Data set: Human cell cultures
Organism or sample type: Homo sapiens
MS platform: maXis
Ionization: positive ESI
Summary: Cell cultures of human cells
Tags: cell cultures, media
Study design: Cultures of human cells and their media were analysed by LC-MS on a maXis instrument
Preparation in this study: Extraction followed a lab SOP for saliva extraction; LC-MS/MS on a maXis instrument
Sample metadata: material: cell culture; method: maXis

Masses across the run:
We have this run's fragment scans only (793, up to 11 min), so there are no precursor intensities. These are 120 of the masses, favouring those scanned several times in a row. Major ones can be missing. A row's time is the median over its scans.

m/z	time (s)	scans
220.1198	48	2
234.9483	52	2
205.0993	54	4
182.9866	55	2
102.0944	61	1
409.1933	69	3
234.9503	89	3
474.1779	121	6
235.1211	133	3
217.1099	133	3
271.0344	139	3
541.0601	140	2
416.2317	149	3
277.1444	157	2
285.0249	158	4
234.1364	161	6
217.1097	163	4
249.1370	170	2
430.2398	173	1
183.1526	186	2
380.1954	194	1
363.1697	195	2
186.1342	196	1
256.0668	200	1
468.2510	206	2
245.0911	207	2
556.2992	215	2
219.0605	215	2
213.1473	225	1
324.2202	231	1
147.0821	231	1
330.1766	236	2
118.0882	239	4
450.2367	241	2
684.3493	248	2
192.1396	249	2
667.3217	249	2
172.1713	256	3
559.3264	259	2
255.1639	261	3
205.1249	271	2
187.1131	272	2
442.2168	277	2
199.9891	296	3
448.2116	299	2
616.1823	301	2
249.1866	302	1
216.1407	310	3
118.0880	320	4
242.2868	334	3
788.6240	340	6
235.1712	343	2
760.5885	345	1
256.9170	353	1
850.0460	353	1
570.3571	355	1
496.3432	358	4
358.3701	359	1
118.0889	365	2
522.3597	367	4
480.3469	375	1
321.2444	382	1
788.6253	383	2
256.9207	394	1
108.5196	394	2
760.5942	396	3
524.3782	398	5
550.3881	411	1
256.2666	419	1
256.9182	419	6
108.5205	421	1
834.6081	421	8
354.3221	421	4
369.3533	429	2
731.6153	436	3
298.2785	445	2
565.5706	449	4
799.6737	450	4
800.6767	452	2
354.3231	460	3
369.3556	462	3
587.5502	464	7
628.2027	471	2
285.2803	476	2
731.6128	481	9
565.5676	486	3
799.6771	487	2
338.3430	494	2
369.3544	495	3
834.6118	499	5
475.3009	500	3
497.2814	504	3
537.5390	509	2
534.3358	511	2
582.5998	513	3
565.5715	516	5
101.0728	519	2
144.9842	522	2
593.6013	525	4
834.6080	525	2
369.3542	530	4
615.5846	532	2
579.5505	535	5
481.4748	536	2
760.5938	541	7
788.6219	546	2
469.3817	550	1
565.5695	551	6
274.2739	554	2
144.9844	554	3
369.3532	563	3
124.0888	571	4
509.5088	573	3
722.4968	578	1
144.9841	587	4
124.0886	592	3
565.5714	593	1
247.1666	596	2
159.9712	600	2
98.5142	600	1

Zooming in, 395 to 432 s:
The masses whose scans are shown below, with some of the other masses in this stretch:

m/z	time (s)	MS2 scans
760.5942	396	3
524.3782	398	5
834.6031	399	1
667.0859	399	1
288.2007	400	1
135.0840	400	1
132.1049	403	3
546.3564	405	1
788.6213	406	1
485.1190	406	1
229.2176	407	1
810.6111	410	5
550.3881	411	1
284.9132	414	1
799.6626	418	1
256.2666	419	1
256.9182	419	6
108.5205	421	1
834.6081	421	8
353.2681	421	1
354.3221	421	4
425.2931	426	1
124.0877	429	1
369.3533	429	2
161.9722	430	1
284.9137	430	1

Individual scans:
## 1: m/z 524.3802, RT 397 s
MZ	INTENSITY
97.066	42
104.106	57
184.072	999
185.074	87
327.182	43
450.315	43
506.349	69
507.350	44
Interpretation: Composition C26H55NO7P+; not identified further. Estimated probability 0.95. Class: Glycerophospholipids. A better scan would help confirm this.
Fragment ions:
97.066 C6H9O+
104.106 C5H14NO+
507.350 C26H52O7P+

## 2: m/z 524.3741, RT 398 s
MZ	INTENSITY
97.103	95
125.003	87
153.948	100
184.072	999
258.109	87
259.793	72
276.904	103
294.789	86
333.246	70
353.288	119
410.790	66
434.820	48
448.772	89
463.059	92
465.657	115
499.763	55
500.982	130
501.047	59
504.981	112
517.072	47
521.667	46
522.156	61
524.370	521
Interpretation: Composition C26H55NO7P+; not identified further. Estimated probability 0.98. Class: Glycerophospholipids.
Fragment ions:
97.103 C7H13+
184.072 C5H15NO4P+
258.109 C8H21NO6P+
524.370 C26H55NO7P+ (precursor)

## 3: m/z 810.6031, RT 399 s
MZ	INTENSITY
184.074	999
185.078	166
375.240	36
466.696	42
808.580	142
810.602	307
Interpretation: Ion C46H85NO8P+, likely [M+H]+ of C46H84NO8P; structure open. Estimated probability 0.94. Class: Glycerophospholipids.
Fragment ions:
184.074 C5H15NO4P+
810.602 C46H85NO8P+ (precursor)

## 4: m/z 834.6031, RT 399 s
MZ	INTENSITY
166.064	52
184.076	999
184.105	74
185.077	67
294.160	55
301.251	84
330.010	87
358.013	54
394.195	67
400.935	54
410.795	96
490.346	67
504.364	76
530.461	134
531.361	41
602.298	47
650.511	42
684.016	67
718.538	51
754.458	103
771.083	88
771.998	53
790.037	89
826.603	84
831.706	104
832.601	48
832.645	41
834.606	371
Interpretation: Level 3: PC 40:6 | C48H84NO8P | [M+H]+.
Fragment ions:
184.076 C12H10NO+
301.251 C21H33O+
490.346 C29H49NO3P+
504.364 C30H51NO3P+
530.461 C34H60NO3+
531.361 C32H52O4P+
834.606 C48H85NO8P+ (precursor)

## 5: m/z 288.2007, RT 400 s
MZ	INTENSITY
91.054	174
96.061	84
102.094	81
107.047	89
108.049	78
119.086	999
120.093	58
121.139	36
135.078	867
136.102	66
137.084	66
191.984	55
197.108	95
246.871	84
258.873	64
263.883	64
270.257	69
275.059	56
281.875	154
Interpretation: Ion C18H26NO2+, likely [M+NH4]+ of C18H22O2; structure open. Estimated probability 0.90. Class: Benzene and substituted derivatives. A better scan would help confirm this.
Fragment ions:
91.054 C7H7+
119.086 C9H11+

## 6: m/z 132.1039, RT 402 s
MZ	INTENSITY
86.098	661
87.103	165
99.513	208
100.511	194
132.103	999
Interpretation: Ion C6H14NO2+, likely [M+H]+ of C6H13NO2; structure open. A better scan would help confirm this. Estimated probability 0.78.
Fragment ions:
86.098 C5H12N+
132.103 C6H14NO2+ (precursor)
Candidates for C6H13NO2 [M+H]+, with the chance of each:
13% Leucine, CC(C)CC(N)C(=O)O
87% other

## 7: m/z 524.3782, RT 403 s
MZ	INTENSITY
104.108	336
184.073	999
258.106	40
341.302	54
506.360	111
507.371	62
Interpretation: Composition C26H55NO7P+; not identified further. Estimated probability 0.97. Class: Glycerophospholipids. A better scan would help confirm this.
Fragment ions:
104.108 C5H14NO+
184.073 C5H15NO4P+
506.360 C26H53NO6P+

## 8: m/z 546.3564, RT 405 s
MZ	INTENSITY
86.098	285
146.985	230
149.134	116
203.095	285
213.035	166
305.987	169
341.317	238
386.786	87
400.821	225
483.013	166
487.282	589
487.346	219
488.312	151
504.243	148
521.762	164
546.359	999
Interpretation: A weak lead: LPC 18:0 or its isomer PC O-18:0, C26H54NO7P, [M+Na]+. Estimated probability 0.60.
Fragment ions:
86.098 C5H12N+
146.985 C4H4O4P+
149.134 C11H17+
487.282 C23H45NaO7P+
546.359 C26H54NNaO7P+ (precursor)

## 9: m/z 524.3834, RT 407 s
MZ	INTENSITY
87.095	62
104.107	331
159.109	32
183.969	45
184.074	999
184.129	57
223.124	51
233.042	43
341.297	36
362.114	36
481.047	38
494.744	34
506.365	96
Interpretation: Small ions: 104.107 C5H14NO+. Possible markers: 104.107 (choline). Tentative formulas, best first: C30H54NO4S+, score 0.10.

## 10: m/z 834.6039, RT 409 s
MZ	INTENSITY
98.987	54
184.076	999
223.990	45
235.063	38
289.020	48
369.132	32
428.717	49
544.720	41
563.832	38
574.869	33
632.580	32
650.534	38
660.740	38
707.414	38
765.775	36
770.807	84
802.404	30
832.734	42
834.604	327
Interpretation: PC 40:6, C48H84NO8P, [M+H]+; phosphatidylcholine by its class-specific fragments. Sum composition; the individual chains are not resolved.

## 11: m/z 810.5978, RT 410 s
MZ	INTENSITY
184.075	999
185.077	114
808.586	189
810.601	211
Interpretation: Ion C46H85NO8P+, likely [M+H]+ of C46H84NO8P; structure open. Estimated probability 0.91. Class: Glycerophospholipids.

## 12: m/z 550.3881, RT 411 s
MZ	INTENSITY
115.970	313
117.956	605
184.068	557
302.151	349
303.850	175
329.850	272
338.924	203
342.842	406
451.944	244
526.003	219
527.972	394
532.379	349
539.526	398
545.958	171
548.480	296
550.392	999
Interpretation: Composition C28H57NO7P+; not identified further. A better scan would help confirm this. Some main peaks are unassigned, so the spectrum may be mixed.

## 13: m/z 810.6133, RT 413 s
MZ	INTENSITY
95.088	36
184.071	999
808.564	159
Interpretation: Best ion formula, uncertain: C46H85NO8P+.

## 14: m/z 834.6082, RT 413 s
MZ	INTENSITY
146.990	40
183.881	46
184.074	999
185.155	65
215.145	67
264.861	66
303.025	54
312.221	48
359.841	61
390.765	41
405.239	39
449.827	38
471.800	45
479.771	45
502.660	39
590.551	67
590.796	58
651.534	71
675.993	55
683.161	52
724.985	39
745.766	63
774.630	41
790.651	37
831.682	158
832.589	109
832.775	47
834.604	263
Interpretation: PC 40:6, C48H84NO8P, [M+H]+; phosphatidylcholine by its class-specific fragments.
Fragment ions:
184.074 C5H15NO4P+
185.155 C11H21O2+
215.145 C15H19O+
312.221 C17H30NO4+
834.604 C48H85NO8P+ (precursor)

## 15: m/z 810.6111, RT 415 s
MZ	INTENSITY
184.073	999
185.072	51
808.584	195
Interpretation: [M+H]+ of PC 38:4, C46H84NO8P (rule-based lipid annotation).
Fragment ions:
184.073 C5H15NO4P+

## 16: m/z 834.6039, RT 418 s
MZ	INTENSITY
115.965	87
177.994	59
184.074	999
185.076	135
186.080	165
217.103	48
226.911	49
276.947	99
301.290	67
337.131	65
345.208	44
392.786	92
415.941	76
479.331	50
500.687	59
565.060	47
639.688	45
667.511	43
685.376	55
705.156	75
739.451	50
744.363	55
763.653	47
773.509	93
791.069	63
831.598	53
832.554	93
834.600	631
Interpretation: Level 3: PC 40:6 | C48H84NO8P | [M+H]+. Sum composition; the individual chains are not resolved.
Fragment ions:
184.074 C5H15NO4P+
217.103 C17H13+
301.290 C22H37+
479.331 C28H48O4P+
834.600 C48H85NO8P+ (precursor)

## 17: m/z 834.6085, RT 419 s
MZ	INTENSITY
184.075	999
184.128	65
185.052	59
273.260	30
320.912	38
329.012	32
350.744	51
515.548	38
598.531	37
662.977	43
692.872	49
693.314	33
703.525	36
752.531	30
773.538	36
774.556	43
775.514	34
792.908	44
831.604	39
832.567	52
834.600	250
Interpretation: [M+H]+ of PC 40:6, C48H84NO8P (rule-based lipid annotation).

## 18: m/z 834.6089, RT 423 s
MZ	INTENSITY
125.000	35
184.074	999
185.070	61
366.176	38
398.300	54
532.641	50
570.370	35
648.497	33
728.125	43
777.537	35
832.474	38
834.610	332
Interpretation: phosphatidylcholine; PC 40:6; C48H84NO8P; [M+H]+.
Fragment ions:
184.074 C5H15NO4P+
834.610 C48H85NO8P+ (precursor)

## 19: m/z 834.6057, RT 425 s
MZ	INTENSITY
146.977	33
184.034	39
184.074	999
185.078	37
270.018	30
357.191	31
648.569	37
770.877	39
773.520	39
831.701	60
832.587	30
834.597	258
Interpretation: Likely the lipid PC 40:6 (C48H84NO8P, [M+H]+). Estimated probability 0.75.
Fragment ions:
184.074 C5H15NO4P+
834.597 C48H85NO8P+ (precursor)

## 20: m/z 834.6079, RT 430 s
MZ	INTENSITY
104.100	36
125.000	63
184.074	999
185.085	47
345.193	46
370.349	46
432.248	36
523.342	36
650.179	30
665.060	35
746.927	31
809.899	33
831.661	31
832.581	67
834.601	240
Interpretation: Lipid: PC 40:6 (C48H84NO8P, [M+H]+).
Fragment ions:
125.000 C2H6O4P+
184.074 C5H15NO4P+
370.349 C26H44N+
834.601 C48H85NO8P+ (precursor)

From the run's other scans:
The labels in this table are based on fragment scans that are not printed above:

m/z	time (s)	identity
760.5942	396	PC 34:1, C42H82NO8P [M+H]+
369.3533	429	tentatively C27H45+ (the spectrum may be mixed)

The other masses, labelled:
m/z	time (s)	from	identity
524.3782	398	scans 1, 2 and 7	probably C26H55NO7P+
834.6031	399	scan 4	PC 40:6, C48H84NO8P [M+H]+
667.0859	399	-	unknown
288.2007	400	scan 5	probably C18H22O2 [M+NH4]+
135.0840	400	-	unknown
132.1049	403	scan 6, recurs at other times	probably C6H13NO2 [M+H]+ (perhaps background, or a peak's tail)
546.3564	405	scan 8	tentatively LPC 18:0 or its isomer PC O-18:0, C26H54NO7P [M+Na]+
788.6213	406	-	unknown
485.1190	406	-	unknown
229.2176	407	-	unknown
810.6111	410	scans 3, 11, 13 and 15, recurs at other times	PC 38:4, C46H84NO8P [M+H]+ (perhaps background, or a peak's tail)
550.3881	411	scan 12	probably C28H57NO7P+ (the spectrum may be mixed)
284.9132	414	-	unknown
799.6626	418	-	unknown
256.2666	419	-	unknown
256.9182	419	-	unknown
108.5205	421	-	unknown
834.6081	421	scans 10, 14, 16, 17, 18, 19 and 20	PC 40:6, C48H84NO8P [M+H]+
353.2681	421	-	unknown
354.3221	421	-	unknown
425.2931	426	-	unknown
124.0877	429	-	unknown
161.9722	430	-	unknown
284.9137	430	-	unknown